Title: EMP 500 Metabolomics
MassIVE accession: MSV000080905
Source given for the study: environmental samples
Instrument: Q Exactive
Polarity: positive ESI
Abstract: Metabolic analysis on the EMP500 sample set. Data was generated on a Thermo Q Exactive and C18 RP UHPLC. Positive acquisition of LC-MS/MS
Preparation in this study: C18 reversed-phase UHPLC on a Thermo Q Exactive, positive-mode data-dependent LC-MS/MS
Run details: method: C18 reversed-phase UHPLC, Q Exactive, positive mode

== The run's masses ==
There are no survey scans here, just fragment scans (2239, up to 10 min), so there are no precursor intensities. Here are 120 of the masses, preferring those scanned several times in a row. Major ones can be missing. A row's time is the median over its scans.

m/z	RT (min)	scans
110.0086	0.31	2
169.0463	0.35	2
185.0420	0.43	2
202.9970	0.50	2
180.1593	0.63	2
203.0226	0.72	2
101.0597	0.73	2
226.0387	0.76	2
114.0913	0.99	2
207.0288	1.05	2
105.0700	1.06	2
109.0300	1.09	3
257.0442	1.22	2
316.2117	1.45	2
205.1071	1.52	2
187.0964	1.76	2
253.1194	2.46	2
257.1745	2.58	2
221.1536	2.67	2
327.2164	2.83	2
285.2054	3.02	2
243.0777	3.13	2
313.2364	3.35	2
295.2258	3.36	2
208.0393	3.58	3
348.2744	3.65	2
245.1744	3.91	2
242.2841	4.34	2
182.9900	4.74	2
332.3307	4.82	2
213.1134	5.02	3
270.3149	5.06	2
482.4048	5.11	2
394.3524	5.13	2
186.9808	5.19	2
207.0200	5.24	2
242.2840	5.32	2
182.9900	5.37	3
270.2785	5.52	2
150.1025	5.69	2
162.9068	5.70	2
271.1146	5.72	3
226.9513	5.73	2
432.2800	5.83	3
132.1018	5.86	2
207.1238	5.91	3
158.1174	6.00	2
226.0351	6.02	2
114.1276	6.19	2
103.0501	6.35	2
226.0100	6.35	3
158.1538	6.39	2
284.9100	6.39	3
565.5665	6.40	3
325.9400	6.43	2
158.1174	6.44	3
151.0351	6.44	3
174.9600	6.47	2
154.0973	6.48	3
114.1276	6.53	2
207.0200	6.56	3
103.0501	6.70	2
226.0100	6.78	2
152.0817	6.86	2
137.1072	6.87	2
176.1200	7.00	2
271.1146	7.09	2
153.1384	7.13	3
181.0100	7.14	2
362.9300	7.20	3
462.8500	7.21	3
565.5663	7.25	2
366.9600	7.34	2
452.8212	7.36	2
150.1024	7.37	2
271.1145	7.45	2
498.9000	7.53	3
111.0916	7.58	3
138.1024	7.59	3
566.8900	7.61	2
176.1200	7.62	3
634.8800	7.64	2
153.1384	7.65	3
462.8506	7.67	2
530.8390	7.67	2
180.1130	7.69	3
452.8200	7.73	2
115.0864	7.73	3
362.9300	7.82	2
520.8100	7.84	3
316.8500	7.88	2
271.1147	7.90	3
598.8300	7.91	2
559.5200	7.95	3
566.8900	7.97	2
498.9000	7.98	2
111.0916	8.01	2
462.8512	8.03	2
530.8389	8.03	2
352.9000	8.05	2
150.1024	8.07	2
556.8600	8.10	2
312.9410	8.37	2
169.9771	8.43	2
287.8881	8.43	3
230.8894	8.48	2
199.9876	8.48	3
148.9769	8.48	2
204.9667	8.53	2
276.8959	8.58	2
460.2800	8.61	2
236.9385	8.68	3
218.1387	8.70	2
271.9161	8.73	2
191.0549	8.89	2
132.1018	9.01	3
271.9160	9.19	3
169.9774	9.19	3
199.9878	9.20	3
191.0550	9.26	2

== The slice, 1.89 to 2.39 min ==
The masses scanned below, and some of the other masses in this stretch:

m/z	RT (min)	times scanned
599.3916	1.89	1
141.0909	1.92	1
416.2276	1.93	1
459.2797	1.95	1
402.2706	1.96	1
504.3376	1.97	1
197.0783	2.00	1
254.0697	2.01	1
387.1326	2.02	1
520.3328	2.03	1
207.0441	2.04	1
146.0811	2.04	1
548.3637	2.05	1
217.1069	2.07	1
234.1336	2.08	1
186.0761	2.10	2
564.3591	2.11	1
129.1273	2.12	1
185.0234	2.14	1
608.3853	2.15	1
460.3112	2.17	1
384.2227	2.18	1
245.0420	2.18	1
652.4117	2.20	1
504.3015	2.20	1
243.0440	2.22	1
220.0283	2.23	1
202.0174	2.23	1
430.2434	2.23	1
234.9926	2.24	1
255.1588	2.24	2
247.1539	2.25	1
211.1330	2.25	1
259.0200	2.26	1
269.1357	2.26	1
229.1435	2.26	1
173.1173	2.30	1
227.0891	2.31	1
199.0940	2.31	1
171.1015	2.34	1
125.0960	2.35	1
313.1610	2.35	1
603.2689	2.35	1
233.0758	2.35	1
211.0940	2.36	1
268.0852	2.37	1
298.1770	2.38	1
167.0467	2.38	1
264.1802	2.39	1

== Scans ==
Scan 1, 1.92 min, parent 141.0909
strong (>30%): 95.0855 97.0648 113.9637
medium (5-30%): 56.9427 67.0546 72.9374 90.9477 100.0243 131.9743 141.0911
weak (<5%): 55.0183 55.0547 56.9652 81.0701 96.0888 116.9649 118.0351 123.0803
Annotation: Composition C8H13O2+; not identified further. (p = 0.99).
Peak assignments: 55.0183 C3H3O+ (loss of C5H10O); 67.0546 C5H7+ (loss of C3H6O2); 95.0855 C7H11+ (loss of CH2O2); 97.0648 C6H9O+ (loss of C2H4O); 123.0803 C8H11O+ (loss of H2O); 141.0911 precursor

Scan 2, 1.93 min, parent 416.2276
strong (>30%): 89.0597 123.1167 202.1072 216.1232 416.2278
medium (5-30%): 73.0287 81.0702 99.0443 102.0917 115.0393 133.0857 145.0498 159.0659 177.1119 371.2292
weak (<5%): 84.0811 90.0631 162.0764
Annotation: C20H34NO8+; most likely C20H33NO8 as [M+H]+. No structure assigned. (p = 0.93).
Peak assignments: 73.0287 C3H5O2+; 81.0702 C6H9+; 89.0597 C4H9O2+; 99.0443 C5H7O2+; 102.0917 C5H12NO+; 115.0393 C5H7O3+; 123.1167 C9H15+; 133.0857 C6H13O3+; 145.0498 C6H9O4+; 159.0659 C7H11O4+; 177.1119 C8H17O4+; 202.1072 C9H16NO4+; 216.1232 C10H18NO4+; 416.2278 precursor

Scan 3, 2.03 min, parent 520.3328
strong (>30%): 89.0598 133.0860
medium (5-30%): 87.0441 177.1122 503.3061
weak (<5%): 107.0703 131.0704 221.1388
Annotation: undecaethylene glycol, C22H46O12, [M+NH4]+, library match (level 2). SMILES OCCOCCOCCOCCOCCOCCOCCOCCOCCOCCOCCO.
Peak assignments: 87.0441 C4H7O2+; 89.0598 C4H9O2+; 131.0704 C6H11O3+; 133.0860 C6H13O3+; 177.1122 C8H17O4+; 221.1388 C10H21O5+; 503.3061 C22H47O12+ (loss of NH3)

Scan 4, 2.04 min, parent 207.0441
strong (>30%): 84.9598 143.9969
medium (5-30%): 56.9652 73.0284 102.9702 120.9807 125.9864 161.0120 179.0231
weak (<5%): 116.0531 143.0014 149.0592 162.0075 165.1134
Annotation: Likely inorganic or metal-containing ion. (p = 0.80)

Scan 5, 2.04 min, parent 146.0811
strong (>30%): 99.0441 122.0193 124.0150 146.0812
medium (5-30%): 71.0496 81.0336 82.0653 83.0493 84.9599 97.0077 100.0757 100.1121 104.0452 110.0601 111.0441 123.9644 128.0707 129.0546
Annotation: C6H12NO3+; most likely C6H11NO3 as [M+H]+. No structure assigned.

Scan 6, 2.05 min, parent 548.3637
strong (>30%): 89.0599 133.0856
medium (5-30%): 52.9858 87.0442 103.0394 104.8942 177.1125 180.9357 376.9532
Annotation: C24H54NO12+; most likely C24H50O12 as [M+NH4]+. No structure assigned. (p = 0.92). Class: Organooxygen compounds.
Peak assignments: 87.0442 C4H7O2+; 89.0599 C4H9O2+; 103.0394 C4H7O3+; 133.0856 C6H13O3+; 177.1125 C8H17O4+
Candidates for C24H50O12 [M+NH4]+, with the chance of each: CCOCCOCCOCCOCCOCCOCCOCCOCCOCCOCCOCCO (in silico) (13%); something else (87%)

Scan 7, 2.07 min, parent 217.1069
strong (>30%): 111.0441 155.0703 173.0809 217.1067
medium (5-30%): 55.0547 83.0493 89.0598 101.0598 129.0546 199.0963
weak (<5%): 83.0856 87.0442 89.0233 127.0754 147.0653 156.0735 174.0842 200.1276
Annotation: Composition C10H17O5+; not identified further. (p = 0.99).
Peak assignments: 55.0547 C4H7+ (loss of C6H10O5); 83.0493 C5H7O+ (loss of C5H10O4); 89.0598 C4H9O2+ (loss of C6H8O3); 101.0598 C5H9O2+ (loss of C5H8O3); 111.0441 C6H7O2+ (loss of C4H10O3); 127.0754 C7H11O2+ (loss of C3H6O3); 129.0546 C6H9O3+ (loss of C4H8O2); 155.0703 C8H11O3+ (loss of C2H6O2); 173.0809 C8H13O4+ (loss of C2H4O); 199.0963 C10H15O4+ (loss of H2O); 217.1067 precursor

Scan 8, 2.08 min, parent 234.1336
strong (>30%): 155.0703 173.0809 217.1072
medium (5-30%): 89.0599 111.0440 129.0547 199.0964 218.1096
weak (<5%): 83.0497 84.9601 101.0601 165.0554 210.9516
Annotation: Composition C10H20NO5+; not identified further. (p = 1.00).
Peak assignments: 89.0599 C4H9O2+ (loss of C6H11NO3); 101.0601 C5H9O2+ (loss of C5H11NO3); 111.0440 C6H7O2+; 129.0547 C6H9O3+ (loss of C4H11NO2); 155.0703 C8H11O3+; 173.0809 C8H13O4+ (loss of C2H7NO); 199.0964 C10H15O4+ (loss of H2O + NH3); 217.1072 C10H17O5+ (loss of NH3)

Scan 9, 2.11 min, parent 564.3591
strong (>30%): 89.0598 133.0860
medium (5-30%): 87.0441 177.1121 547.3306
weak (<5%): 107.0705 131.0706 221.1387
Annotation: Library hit: dodecaethylene glycol; C24H50O13; [M+NH4]+; OCCOCCOCCOCCOCCOCCOCCOCCOCCOCCOCCOCCO. A positional isomer or stereoisomer could give the same spectrum.
Peak assignments: 87.0441 C4H7O2+; 89.0598 C4H9O2+; 131.0706 C6H11O3+; 133.0860 C6H13O3+; 177.1121 C8H17O4+; 221.1387 C10H21O5+; 547.3306 C24H51O13+ (loss of NH3)

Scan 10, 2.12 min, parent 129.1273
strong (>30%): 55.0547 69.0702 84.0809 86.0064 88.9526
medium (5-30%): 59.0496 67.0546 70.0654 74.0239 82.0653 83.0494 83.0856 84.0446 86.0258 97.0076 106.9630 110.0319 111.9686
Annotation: Losses from the precursor: C2H6O to 83.0856. Small ions: 84.0809 C5H10N+, 83.0856 C6H11+, 70.0654 C4H8N+, 69.0702 C5H9+, 59.0496 C3H7O+, 55.0547 C4H7+.

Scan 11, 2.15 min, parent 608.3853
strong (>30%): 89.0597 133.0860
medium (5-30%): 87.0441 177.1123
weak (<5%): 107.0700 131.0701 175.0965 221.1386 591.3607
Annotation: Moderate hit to HO-PEG13-OH, OCCOCCOCCOCCOCCOCCOCCOCCOCCOCCOCCOCCOCCO; C26H54O14 as [M+NH4]+. The formula is firmer than the structure.
Peak assignments: 87.0441 C4H7O2+; 89.0597 C4H9O2+; 133.0860 C6H13O3+; 177.1123 C8H17O4+; 221.1386 C10H21O5+

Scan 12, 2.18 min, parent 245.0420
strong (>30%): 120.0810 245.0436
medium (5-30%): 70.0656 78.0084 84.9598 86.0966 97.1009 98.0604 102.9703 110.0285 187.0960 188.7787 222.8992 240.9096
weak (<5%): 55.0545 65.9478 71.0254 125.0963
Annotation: Small ions: 98.0604 C5H8NO+, 70.0656 C4H8N+, 55.0545 C4H7+.

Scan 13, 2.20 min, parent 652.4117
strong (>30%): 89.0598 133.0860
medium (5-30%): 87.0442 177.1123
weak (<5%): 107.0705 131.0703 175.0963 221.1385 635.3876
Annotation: [M+NH4]+ of C28H58O15. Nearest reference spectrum HO-PEG14-OH, OCCOCCOCCOCCOCCOCCOCCOCCOCCOCCOCCOCCOCCOCCO; the fit is partial, so an isomer is as likely.
Peak assignments: 87.0442 C4H7O2+; 89.0598 C4H9O2+; 131.0703 C6H11O3+; 133.0860 C6H13O3+; 175.0963 C8H15O4+; 177.1123 C8H17O4+; 221.1385 C10H21O5+; 635.3876 C28H59O15+ (loss of NH3)

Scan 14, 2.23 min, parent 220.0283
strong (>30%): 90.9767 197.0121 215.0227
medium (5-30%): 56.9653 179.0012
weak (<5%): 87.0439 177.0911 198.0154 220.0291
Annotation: Likely metal adduct ion. (p = 0.87)

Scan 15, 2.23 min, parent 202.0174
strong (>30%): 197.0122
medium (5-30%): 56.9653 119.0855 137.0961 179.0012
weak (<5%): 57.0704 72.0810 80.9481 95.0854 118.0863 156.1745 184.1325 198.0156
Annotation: Reads as calcium adduct ion (CaC9H8NO2+). (p = 0.55)

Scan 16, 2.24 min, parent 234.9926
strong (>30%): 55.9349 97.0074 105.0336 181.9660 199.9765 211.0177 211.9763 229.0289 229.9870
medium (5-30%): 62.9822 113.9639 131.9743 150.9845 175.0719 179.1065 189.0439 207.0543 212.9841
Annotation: Likely inorganic or metal-containing ion. (p = 0.80)

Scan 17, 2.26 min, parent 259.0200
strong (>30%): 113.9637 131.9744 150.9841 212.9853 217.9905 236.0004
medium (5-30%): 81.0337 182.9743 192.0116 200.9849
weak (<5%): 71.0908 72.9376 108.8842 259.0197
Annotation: Likely inorganic or metal-containing ion. (p = 0.65)

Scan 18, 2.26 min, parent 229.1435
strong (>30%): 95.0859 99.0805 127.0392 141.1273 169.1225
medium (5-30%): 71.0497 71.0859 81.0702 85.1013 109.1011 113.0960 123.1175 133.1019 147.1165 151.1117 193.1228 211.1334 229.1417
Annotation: Composition C12H21O4+; not identified further. (p = 1.00).
Peak assignments: 71.0497 C4H7O+ (loss of C8H14O3); 71.0859 C5H11+ (loss of C7H10O4); 81.0702 C6H9+ (loss of C6H12O4); 85.1013 C6H13+ (loss of C6H8O4); 95.0859 C7H11+ (loss of C5H10O4); 99.0805 C6H11O+ (loss of C6H10O3); 109.1011 C8H13+ (loss of C4H8O4); 113.0960 C7H13O+ (loss of C5H8O3); 123.1175 C9H15+ (loss of C3H6O4); 127.0392 C6H7O3+ (loss of C6H14O); 133.1019 C10H13+; 141.1273 C9H17O+ (loss of C3H4O3); 147.1165 C11H15+; 151.1117 C10H15O+ (loss of C2H6O3); 169.1225 C10H17O2+ (loss of C2H4O2); 193.1228 C12H17O2+ (loss of 2 H2O); 211.1334 C12H19O3+ (loss of H2O); 229.1417 precursor

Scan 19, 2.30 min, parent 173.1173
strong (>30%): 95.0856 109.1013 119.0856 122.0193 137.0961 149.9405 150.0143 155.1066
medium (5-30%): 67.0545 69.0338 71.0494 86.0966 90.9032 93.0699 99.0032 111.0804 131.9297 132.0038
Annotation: Losses from the precursor: H2O to 155.1066, 2 H2O to 137.0961, 3 H2O to 119.0856, CH2O2 + H2O to 109.1013. Small ions: 109.1013 C8H13+, 95.0856 C7H11+, 71.0494 C4H7O+, 69.0338 C4H5O+, 67.0545 C5H7+.

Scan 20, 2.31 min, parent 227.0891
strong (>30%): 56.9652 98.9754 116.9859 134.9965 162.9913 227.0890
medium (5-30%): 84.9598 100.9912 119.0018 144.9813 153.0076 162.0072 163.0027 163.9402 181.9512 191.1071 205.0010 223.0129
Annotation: Composition C9H16NaO5+; not identified further. Another ion of the same compound would help confirm this. Some main peaks are unassigned, so the spectrum may be mixed.

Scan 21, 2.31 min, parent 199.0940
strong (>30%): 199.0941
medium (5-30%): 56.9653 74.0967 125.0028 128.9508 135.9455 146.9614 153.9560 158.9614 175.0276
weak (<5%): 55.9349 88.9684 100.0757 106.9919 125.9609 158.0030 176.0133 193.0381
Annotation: Composition C8H16NaO4+; not identified further. Another ion of the same compound would help confirm this.

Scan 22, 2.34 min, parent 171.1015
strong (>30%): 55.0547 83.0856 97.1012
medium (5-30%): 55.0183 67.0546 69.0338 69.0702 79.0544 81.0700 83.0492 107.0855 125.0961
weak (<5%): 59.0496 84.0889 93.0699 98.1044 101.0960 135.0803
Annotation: Composition C9H15O3+; not identified further. (p = 1.00).
Peak assignments: 55.0183 C3H3O+ (loss of C6H12O2); 55.0547 C4H7+ (loss of C5H8O3); 67.0546 C5H7+ (loss of C4H8O3); 69.0338 C4H5O+ (loss of C5H10O2); 69.0702 C5H9+ (loss of C4H6O3); 79.0544 C6H7+ (loss of C3H8O3); 81.0700 C6H9+ (loss of C3H6O3); 83.0492 C5H7O+ (loss of C4H8O2); 83.0856 C6H11+ (loss of C3H4O3); 93.0699 C7H9+ (loss of C2H6O3); 97.1012 C7H13+ (loss of C2H2O3); 107.0855 C8H11+ (loss of CH2O2 + H2O); 125.0961 C8H13O+ (loss of CH2O2)

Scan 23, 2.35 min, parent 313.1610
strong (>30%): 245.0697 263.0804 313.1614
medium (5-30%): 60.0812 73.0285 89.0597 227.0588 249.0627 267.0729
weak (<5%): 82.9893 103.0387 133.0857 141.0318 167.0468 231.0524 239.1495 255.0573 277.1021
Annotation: Small ions: 89.0597 C4H9O2+, 73.0285 C3H5O2+, 60.0812 C3H10N+.

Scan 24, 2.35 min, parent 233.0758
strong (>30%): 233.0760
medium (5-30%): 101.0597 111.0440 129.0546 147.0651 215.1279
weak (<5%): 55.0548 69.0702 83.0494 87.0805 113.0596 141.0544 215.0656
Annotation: Tentative formulas, best first: C8H13N2O6+ 0.85. The first would be C8H12N2O6 as [M+H]+. Under C8H13N2O6+: assigned product ions: 215.0656 C8H11N2O5+, 147.0651 C6H11O4+, 129.0546 C6H9O3+, 113.0596 C6H9O2+, 111.0440 C6H7O2+, 101.0597 C5H9O2+, 87.0805 C5H11O+, 83.0494 C5H7O+, 69.0702 C5H9+, 55.0548 C4H7+. Losses from the precursor: H2O to 215.0656.

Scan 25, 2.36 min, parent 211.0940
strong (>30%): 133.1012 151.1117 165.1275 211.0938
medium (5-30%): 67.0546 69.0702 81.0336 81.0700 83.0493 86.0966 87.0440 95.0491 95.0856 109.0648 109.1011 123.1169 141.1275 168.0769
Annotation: Small ions: 109.1011 C8H13+, 95.0856 C7H11+, 87.0440 C4H7O2+, 83.0493 C5H7O+, 81.0700 C6H9+, 69.0702 C5H9+, 67.0546 C5H7+.

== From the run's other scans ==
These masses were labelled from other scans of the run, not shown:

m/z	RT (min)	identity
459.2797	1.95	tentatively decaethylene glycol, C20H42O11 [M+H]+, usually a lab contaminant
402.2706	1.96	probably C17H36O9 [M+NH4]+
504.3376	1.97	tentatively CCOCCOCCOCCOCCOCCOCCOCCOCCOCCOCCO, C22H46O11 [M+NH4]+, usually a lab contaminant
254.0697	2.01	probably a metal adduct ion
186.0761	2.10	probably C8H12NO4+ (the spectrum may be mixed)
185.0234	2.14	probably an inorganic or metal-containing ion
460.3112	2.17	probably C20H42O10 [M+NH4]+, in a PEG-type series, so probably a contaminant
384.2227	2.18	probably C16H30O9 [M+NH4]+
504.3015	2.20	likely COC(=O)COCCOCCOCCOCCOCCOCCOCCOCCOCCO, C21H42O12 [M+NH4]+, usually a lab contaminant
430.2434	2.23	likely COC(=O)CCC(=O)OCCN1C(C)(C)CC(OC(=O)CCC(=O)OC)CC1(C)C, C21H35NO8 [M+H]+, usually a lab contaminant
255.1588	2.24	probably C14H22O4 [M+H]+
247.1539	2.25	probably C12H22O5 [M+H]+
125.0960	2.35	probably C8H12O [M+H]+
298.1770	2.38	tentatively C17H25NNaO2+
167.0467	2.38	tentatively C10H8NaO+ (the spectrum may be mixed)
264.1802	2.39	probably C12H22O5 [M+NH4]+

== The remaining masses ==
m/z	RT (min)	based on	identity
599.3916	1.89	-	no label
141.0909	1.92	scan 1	C8H13O2+
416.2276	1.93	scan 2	probably C20H33NO8 [M+H]+
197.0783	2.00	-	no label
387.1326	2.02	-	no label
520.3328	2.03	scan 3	putatively undecaethylene glycol, C22H46O12 [M+NH4]+, usually a lab contaminant
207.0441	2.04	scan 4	probably an inorganic or metal-containing ion
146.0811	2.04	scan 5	probably C6H11NO3 [M+H]+
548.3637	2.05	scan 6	probably C24H50O12 [M+NH4]+, in a PEG-type series, so probably a contaminant
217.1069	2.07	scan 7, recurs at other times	C10H17O5+ (perhaps background, or a peak's tail)
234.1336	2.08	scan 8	C10H20NO5+
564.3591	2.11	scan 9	putatively dodecaethylene glycol, C24H50O13 [M+NH4]+, usually a lab contaminant
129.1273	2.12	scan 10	no label
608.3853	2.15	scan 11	tentatively HO-PEG13-OH or an isomer, C26H54O14 [M+NH4]+, usually a lab contaminant
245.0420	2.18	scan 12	no label
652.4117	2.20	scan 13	tentatively HO-PEG14-OH or an isomer, C28H58O15 [M+NH4]+, usually a lab contaminant
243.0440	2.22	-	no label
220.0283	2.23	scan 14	probably a metal adduct ion
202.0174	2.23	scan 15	probably a calcium adduct ion
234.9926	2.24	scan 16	probably an inorganic or metal-containing ion
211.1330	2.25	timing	probably [M+H-2H2O]+ of the molecule that gives 247.1539 (C12H22O5)
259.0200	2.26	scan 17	probably an inorganic or metal-containing ion
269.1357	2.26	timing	probably [M+Na]+ of the molecule that gives 247.1539 (C12H22O5)
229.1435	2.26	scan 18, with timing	probably [M+H-H2O]+ of the molecule that gives 247.1539 (C12H22O5)
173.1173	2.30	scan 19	no label
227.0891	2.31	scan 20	probably C9H16NaO5+ (the spectrum may be mixed)
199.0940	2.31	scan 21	probably C8H16NaO4+
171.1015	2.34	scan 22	C9H15O3+
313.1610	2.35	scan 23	no label
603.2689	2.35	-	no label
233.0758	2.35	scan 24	no label
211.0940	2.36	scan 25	no label
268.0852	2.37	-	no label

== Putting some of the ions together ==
- At 2.25 min, 4 masses probably come from one molecule, C12H22O5: 247.1539 [M+H]+, 269.1357 [M+Na]+, 229.1435 [M+H-H2O]+ and 211.1330 [M+H-2H2O]+.